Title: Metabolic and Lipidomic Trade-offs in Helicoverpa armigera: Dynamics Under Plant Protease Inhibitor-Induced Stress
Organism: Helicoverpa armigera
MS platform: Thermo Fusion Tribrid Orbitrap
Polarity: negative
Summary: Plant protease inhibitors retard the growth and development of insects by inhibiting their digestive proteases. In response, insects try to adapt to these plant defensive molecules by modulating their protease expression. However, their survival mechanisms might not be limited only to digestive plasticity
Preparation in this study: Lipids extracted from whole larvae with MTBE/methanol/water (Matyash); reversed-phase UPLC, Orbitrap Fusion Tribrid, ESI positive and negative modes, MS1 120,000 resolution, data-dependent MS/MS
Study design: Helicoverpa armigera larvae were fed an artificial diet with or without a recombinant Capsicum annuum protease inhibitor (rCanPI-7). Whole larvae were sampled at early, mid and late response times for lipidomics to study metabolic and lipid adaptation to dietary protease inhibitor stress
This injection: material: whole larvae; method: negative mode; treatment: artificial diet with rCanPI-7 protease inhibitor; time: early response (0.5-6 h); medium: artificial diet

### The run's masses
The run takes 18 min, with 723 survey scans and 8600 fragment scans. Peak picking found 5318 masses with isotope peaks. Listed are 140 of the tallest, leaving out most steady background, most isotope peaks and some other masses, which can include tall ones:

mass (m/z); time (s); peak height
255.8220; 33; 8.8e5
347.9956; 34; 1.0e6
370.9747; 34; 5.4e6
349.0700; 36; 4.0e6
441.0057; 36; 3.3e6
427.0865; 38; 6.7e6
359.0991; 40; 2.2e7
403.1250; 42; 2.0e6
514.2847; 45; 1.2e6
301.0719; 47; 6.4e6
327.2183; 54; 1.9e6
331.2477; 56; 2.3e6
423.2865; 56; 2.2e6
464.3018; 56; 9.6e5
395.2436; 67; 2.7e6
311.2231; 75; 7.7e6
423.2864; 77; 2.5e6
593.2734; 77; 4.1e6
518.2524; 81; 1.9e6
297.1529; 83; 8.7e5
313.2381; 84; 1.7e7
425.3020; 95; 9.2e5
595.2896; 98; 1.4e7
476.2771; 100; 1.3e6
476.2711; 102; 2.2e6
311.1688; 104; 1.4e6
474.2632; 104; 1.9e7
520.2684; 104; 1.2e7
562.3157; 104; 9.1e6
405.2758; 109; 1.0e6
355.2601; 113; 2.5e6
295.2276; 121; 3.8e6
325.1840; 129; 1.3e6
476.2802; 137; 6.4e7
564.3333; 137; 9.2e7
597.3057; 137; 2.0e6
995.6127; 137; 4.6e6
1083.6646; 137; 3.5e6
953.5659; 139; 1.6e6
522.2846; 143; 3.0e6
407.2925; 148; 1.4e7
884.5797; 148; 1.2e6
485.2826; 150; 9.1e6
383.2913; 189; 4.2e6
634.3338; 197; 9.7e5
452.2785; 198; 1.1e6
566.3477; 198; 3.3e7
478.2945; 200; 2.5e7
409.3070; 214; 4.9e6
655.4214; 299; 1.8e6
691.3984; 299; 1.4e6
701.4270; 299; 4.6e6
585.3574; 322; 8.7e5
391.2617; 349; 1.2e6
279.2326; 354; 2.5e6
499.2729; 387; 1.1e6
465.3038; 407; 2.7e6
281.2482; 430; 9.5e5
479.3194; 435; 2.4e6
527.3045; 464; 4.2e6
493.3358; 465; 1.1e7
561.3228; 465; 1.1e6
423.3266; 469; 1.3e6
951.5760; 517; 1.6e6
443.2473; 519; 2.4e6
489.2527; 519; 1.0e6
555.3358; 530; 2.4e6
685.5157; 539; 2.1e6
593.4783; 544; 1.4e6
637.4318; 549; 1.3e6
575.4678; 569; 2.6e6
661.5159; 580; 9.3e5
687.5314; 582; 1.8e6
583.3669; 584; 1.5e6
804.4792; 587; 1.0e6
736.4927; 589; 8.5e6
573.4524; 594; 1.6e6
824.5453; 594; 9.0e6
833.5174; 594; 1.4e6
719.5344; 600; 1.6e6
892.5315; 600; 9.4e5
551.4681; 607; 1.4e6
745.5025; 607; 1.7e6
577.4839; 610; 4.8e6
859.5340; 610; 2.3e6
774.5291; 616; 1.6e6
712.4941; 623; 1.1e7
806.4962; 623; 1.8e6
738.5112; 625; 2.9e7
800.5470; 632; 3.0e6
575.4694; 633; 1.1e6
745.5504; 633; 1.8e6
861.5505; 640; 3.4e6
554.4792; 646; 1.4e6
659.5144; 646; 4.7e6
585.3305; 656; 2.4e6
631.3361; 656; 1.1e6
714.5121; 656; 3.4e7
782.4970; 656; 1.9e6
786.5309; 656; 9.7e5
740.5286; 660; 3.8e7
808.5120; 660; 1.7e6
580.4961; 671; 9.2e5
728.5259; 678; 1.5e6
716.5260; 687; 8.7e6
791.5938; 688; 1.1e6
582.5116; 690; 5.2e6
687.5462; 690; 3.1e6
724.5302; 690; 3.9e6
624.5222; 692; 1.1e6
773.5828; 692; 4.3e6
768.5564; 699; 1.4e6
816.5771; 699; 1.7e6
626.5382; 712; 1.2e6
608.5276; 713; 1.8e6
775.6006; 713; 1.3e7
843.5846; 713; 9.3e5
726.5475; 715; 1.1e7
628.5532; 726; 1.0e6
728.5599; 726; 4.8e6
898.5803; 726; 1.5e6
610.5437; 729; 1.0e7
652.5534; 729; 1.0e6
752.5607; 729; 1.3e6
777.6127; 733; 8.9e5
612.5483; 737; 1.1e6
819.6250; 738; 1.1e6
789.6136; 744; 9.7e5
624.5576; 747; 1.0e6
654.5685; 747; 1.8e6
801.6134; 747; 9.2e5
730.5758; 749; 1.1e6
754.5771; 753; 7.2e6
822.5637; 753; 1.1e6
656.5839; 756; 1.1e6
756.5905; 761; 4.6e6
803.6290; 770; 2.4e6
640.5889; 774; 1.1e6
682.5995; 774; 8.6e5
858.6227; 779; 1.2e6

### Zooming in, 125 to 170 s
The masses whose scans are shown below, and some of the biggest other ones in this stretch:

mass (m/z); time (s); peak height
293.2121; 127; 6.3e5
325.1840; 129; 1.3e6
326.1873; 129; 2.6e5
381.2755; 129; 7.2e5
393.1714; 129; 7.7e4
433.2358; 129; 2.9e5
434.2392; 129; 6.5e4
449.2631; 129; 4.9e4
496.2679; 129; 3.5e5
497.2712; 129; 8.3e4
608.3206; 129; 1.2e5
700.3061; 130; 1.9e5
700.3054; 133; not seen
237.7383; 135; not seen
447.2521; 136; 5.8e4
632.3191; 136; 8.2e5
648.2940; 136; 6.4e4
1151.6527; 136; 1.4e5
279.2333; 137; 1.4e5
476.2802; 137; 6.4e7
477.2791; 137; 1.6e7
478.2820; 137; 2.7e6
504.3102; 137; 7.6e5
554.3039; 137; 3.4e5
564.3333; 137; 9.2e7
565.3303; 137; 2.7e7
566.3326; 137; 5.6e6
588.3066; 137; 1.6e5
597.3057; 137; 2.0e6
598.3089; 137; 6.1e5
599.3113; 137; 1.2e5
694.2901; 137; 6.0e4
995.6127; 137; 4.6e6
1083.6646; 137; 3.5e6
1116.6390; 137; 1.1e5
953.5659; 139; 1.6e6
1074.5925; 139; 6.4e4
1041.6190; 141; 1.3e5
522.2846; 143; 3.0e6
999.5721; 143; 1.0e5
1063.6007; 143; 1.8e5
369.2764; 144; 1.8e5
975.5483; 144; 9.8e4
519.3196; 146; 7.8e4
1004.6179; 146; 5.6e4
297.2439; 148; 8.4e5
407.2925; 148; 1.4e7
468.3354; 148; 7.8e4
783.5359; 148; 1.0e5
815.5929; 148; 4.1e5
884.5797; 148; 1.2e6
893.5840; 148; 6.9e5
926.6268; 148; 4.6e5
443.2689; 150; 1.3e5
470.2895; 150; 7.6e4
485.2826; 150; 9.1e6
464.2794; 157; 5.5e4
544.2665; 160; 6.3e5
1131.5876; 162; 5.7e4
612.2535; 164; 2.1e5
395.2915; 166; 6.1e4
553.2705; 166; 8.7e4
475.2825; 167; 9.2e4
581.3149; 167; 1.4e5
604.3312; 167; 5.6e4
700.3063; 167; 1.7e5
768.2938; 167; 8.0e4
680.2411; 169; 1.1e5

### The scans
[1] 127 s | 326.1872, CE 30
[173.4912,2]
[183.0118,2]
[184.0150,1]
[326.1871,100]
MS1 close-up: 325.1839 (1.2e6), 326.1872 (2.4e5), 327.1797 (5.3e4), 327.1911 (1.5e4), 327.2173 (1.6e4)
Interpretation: Ion formula C18H29O3S-; adduct and structure open. The selected precursor is its M+1 isotope peak.

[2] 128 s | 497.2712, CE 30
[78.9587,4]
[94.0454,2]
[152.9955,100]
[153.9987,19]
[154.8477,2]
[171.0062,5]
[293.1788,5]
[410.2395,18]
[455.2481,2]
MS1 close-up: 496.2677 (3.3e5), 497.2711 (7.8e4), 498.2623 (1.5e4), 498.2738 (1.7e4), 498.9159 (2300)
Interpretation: Ion formula C22H43NO9P-; adduct and structure open. (p = 0.98) Class: Glycerophospholipids. The selected precursor is its M+1 isotope peak.

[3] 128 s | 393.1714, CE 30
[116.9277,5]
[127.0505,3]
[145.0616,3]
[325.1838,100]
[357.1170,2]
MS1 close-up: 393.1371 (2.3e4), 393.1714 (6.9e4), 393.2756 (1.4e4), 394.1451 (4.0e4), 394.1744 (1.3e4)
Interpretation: C19H30NaO5S-; most likely C18H30O3S as [M-H+HCOONa]-. No structure assigned. Another ion of the same compound would help confirm this. (p = 0.83).
Annotated peaks: 325.1838 C18H29O3S-

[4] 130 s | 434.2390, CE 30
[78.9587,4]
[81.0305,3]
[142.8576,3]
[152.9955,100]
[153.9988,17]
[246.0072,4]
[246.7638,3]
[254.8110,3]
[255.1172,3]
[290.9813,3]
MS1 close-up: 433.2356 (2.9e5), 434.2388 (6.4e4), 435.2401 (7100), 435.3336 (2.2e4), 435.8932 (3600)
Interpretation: Probably LPA 18:2, C21H39O7P, as [M-H]-. The selected precursor is its M+1 isotope peak. (p = 0.76)

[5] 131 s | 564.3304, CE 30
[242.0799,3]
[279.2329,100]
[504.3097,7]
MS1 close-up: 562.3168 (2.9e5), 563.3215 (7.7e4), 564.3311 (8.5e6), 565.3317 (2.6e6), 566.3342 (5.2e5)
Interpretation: C27H51NO9P-; most likely C26H50NO7P as [M+HCOO]-. No structure assigned. (p = 1.00).
Annotated peaks: 279.2329 C18H31O2-; 504.3097 C25H47NO7P-

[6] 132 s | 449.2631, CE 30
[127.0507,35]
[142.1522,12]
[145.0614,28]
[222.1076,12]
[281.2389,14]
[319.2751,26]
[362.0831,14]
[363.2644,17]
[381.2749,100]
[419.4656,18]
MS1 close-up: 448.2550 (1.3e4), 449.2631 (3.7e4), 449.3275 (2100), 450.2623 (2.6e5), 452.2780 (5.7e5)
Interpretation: No annotation.

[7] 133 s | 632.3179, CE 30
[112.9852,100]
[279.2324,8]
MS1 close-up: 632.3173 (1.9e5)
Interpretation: Comes out with scan 5, and together they fit one molecule, C26H50NO7P, as [M+HCOO]- there and [M+HCOO+HCOONa]- here. That would make the ion C28H52NNaO11P-.
Annotated peaks: 112.9852 C2H2NaO4-; 279.2324 C18H31O2-

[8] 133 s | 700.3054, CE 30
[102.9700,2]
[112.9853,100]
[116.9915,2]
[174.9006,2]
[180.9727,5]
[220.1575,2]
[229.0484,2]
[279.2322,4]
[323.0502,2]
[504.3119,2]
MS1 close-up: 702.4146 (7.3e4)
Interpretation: No confident match or formula.

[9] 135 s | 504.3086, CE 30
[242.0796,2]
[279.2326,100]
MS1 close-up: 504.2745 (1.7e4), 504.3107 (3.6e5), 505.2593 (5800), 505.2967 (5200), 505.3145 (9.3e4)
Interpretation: C25H47NO7P-; most likely C25H48NO7P as [M-H]-. No structure assigned. (p = 0.98).
Annotated peaks: 279.2326 C18H31O2-
Chance of each structure for C25H48NO7P [M-H]-: CCCCCC=CCC=CCCCCCCCC(=O)OCC(O)COP(=O)(O)OCCN(C)C (in silico): 13%; CCCCCC=CCC=CCCCCCCCC(=O)OC(CO)COP(=O)(O)OCCN(C)C: 13%; something else: 74%

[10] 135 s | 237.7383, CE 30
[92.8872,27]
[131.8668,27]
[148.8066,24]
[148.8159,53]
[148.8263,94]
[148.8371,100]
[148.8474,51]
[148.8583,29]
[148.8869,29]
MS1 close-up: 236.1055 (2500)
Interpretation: Likely inorganic or metal-containing ion. (p = 0.65)

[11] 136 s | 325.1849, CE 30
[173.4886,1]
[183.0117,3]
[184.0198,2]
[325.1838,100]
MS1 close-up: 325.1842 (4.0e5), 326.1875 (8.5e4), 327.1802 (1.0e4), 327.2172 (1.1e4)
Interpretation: Comes out with scan 3, and the two masses fit one molecule, C18H30O3S, as [M-H+HCOONa]- there and [M-H]- here. That would make the ion C18H29O3S-.
Annotated peaks: 183.0117 C8H7O3S-; 184.0198 C8H8O3S-•; 325.1838 precursor
Chance of each structure for C18H30O3S [M-H]-: 4-dodecan-2-ylbenzenesulfonic acid, CCCCCCCCCCC(C)c1ccc(S(=O)(=O)O)cc1: 18%; 4-dodecan-3-ylbenzenesulfonic acid, CCCCCCCCCC(CC)c1ccc(S(=O)(=O)O)cc1: 12%; 4-dodecan-4-ylbenzenesulfonic acid, CCCCCCCCC(CCC)c1ccc(S(=O)(=O)O)cc1: 5%; 4-dodecan-5-ylbenzenesulfonic acid, CCCCCCCC(CCCC)c1ccc(S(=O)(=O)O)cc1: 3%; something else: 62%

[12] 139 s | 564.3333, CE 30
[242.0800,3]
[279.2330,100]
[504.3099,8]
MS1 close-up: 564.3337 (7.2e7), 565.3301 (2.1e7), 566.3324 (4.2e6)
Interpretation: C27H51NO9P-; most likely C26H50NO7P as [M+HCOO]-. No structure assigned. (p = 1.00). Class: Glycerophospholipids.
Annotated peaks: 279.2330 C18H31O2-; 504.3099 C25H47NO7P-

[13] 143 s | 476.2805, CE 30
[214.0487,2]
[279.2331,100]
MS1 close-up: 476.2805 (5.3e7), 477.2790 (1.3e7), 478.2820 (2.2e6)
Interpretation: C23H43NO7P-; most likely C23H44NO7P as [M-H]-. No structure assigned. (p = 1.00).
Annotated peaks: 279.2331 C18H31O2-

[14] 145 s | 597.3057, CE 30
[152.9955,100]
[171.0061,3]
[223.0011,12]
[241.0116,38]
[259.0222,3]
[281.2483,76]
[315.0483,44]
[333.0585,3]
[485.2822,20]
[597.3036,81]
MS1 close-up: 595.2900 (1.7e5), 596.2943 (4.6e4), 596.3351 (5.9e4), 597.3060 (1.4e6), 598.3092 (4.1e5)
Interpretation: lysophosphatidylinositol; LPI 18:1; C27H51O12P; [M-H]-.
Annotated peaks: 152.9955 C3H6O5P-; 223.0011 C6H8O7P-; 241.0116 C6H10O8P-; 281.2483 C18H33O2-; 315.0483 C9H16O10P-; 597.3036 precursor

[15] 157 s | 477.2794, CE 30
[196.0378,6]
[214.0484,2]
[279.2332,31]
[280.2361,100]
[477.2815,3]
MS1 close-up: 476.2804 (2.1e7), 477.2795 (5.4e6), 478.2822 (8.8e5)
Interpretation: Ion formula C23H43NO7P-; adduct and structure open. The selected precursor is its M+1 isotope peak.

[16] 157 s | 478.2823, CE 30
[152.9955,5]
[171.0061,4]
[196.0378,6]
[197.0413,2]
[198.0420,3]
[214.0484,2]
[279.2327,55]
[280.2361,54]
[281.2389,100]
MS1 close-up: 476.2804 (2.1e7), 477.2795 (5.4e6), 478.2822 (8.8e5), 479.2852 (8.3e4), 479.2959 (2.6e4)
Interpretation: Probably LPE 18:2, C23H44NO7P, as [M-H]-. The selected precursor is its M+2 isotope peak. (p = 0.84)

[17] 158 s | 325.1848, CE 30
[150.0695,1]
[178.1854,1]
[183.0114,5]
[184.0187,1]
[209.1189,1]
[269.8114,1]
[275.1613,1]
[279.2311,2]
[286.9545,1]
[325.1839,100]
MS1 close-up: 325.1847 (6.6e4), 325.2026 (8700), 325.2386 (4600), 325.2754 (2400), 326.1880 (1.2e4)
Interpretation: This mass peaks at the same time as that of scan 3, and together they fit one molecule, C18H30O3S, as [M-H+HCOONa]- there and [M-H]- here. Tentatively Dodecylbenzenesulfonic acid, CCCCCCCCCCCCc1ccc(S(=O)(=O)O)cc1 or a related isomer (C18H30O3S, [M-H]-).

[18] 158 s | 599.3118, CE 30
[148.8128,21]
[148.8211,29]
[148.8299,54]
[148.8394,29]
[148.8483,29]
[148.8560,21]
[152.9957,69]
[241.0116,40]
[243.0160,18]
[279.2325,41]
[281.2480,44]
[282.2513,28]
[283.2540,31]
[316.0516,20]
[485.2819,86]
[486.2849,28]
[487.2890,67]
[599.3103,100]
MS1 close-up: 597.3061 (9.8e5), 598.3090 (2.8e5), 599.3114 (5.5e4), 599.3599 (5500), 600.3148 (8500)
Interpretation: Best ion formula, uncertain: C27H50O12P-. The selected precursor is its M+2 isotope peak.

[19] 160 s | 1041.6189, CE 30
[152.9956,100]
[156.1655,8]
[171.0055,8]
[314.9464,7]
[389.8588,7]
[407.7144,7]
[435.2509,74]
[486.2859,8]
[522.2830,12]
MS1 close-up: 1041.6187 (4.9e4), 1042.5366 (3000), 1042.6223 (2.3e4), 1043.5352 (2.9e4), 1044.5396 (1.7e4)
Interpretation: Best ion formula, uncertain: C50H95N2O16P2-. Another ion of the same compound would help confirm this. (p = 0.73).
Annotated peaks: 152.9956 C3H6O5P-

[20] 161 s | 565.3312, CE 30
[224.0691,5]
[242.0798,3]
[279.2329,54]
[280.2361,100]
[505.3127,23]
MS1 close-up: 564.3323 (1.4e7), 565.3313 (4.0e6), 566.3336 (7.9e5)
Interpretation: Ion formula C27H51NO9P-; adduct and structure open. The selected precursor is its M+1 isotope peak.

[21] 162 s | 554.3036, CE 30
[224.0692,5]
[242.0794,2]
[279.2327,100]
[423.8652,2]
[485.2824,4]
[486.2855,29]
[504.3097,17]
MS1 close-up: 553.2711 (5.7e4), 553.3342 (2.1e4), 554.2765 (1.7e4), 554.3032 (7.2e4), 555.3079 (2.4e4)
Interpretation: This mass peaks at the same time as that of scan 5, and the two masses fit one molecule, C26H50NO7P, as [M+HCOO]- there and [M+Cl]- here. A weak lead: LPC 18:2, C26H50NO7P, [M+Cl]-. A better scan would help confirm this. (p = 0.66).
Annotated peaks: 279.2327 C18H31O2-

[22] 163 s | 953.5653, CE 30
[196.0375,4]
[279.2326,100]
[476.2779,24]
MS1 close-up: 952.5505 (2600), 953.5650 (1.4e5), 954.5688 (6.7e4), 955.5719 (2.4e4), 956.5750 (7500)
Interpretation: This mass peaks at the same time as that of scan 13, and together they fit one molecule, C23H44NO7P, as [M-H]- there and [2M-H]- here. That would make the ion C46H87N2O14P2-.
Annotated peaks: 196.0375 C5H11NO5P-; 279.2326 C18H31O2-

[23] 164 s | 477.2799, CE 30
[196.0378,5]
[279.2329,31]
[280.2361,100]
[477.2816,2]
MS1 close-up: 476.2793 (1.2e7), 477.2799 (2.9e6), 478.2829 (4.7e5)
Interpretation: Ion formula C23H43NO7P-; adduct and structure open. The selected precursor is its M+1 isotope peak.

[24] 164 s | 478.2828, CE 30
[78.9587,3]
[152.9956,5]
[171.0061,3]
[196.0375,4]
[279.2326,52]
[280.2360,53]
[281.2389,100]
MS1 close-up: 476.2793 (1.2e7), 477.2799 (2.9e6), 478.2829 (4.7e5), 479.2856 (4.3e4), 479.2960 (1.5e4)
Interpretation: Probably LPE 18:2, C23H44NO7P, as [M-H]-. The selected precursor is its M+2 isotope peak. (p = 0.84)

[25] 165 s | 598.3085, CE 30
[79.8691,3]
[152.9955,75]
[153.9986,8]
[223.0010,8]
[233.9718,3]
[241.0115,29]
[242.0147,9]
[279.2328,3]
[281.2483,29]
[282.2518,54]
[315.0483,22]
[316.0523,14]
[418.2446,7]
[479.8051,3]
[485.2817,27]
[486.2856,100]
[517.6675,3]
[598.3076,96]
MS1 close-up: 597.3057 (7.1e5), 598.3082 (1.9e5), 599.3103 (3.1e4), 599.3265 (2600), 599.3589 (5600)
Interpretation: Ion formula C27H50O12P-; adduct and structure open. (p = 0.98) Class: Glycerophospholipids. The selected precursor is its M+1 isotope peak.

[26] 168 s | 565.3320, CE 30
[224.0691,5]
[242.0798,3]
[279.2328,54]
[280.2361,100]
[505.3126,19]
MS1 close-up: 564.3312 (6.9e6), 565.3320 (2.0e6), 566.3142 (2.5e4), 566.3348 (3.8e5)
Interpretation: Ion formula C27H51NO9P-; adduct and structure open. The selected precursor is its M+1 isotope peak.

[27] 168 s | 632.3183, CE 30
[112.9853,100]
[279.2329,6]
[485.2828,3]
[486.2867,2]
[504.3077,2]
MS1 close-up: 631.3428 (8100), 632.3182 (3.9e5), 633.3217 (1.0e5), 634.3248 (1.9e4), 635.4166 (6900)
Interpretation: Comes out with scan 21, and together they fit one molecule, C26H50NO7P, as [M+Cl]- there and [M+CF3COO]- here. From this scan alone: Best ion formula, uncertain: C28H52NNaO11P-. Another ion of the same compound would help confirm this. (p = 0.88).
Annotated peaks: 112.9853 C2H2NaO4-; 279.2329 C18H31O2-

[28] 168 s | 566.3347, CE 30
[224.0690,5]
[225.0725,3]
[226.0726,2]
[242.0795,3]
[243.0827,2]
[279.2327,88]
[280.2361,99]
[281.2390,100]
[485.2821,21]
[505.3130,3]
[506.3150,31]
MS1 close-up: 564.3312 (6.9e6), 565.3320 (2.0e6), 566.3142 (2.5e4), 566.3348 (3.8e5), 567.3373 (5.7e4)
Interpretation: Probably LPC 18:2, C26H50NO7P, as [M+HCOO]-. The selected precursor is its M+2 isotope peak. (p = 0.83)

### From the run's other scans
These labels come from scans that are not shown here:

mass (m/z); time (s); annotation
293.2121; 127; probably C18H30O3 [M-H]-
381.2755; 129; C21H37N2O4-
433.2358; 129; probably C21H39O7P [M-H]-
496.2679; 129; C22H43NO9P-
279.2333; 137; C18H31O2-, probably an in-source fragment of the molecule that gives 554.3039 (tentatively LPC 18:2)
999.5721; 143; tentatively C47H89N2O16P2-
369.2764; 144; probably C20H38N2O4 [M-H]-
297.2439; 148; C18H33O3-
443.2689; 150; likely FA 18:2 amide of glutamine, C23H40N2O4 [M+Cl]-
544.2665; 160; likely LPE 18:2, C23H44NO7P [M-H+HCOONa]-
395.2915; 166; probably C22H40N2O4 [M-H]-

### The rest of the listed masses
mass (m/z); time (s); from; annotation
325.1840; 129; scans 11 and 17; tentatively Dodecylbenzenesulfonic acid or an isomer, C18H30O3S [M-H]-, usually a lab contaminant
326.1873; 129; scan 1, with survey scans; probably an isotope peak of 325.1840
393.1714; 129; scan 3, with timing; probably [M-H+HCOONa]- of the molecule that gives 325.1840 (tentatively Dodecylbenzenesulfonic acid or an isomer), usually a lab contaminant
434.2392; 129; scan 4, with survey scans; probably an isotope peak of 433.2358
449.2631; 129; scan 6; unassigned
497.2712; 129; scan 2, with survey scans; probably an isotope peak of 496.2679
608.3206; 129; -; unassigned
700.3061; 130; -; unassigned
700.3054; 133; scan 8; unassigned
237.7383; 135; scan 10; probably an inorganic or metal-containing ion (not in the survey scan, so doubtful)
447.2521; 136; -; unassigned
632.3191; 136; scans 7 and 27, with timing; probably C28H52NNaO11P-, though it may just be [M+CF3COO]- of the molecule that gives 554.3039 (tentatively LPC 18:2)
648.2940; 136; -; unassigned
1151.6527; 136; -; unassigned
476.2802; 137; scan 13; probably C23H44NO7P [M-H]-
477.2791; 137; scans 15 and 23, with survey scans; probably an isotope peak of 476.2802
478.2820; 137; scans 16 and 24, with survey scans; probably an isotope peak of 476.2802
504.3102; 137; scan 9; probably C25H48NO7P [M-H]-
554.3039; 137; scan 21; tentatively LPC 18:2, C26H50NO7P [M+Cl]-
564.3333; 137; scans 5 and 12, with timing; probably [M+HCOO]- of the molecule that gives 554.3039 (tentatively LPC 18:2)
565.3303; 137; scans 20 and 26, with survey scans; probably an isotope peak of 564.3333
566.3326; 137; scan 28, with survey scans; probably an isotope peak of 564.3333
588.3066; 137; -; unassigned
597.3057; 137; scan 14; LPI 18:1, C27H51O12P [M-H]-
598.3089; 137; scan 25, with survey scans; probably an isotope peak of 597.3057
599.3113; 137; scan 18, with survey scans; probably an isotope peak of 597.3057
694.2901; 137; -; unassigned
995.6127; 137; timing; probably [M-H]- of the molecule that gives 1041.6190 (tentatively C49H94N2O14P2)
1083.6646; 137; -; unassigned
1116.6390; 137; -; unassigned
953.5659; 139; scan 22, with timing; probably [2M-H]- of the molecule that gives 476.2802 (C23H44NO7P)
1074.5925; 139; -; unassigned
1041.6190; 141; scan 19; tentatively C50H95N2O16P2-, which with 995.6127 and 1063.6007 fits [M+HCOO]- of C49H94N2O14P2
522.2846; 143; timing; probably [M+HCOO]- of the molecule that gives 476.2802 (C23H44NO7P)
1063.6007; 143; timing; probably [M-H+HCOONa]- of the molecule that gives 1041.6190 (tentatively C49H94N2O14P2)
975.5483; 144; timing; probably [M+Na-2H]- of the molecule that gives 999.5721 (tentatively C46H88N2O14P2)
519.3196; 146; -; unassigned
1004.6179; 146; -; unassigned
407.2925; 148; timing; probably [M-H]- of the molecule that gives 443.2689 (likely FA 18:2 amide of glutamine)
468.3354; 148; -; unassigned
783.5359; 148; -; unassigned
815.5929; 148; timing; probably [2M-H]- of the molecule that gives 443.2689 (likely FA 18:2 amide of glutamine)
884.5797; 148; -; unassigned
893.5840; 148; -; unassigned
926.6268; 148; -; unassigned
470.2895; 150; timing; probably [M+NO3]- of the molecule that gives 443.2689 (likely FA 18:2 amide of glutamine)
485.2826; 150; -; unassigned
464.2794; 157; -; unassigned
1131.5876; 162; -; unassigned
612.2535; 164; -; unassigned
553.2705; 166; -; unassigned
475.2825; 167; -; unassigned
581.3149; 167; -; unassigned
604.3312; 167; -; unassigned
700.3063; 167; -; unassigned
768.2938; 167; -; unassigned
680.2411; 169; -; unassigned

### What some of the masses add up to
- At 129 s, 2 masses probably come from one molecule, tentatively Dodecylbenzenesulfonic acid or an isomer (C18H30O3S), usually a lab contaminant: 325.1840 [M-H]- and 393.1714 [M-H+HCOONa]-.
- At 137 s, 3 masses probably come from one molecule, tentatively LPC 18:2 (C26H50NO7P): 554.3039 [M+Cl]-, 564.3333 [M+HCOO]- and 279.2333 fragment.
- At 137 s, 3 masses probably come from one molecule, C23H44NO7P: 476.2802 [M-H]-, 522.2846 [M+HCOO]- and 953.5659 [2M-H]-.
- At 141 s, 3 masses probably come from one molecule, C49H94N2O14P2: 1041.6190 [M+HCOO]-, 995.6127 [M-H]- and 1063.6007 [M-H+HCOONa]-.
- At 143 s, 2 masses probably come from one molecule, C46H88N2O14P2: 999.5721 [M+HCOO]- and 975.5483 [M+Na-2H]-.
- At 150 s, 4 masses probably come from one molecule, likely FA 18:2 amide of glutamine (C23H40N2O4): 443.2689 [M+Cl]-, 407.2925 [M-H]-, 470.2895 [M+NO3]- and 815.5929 [2M-H]-.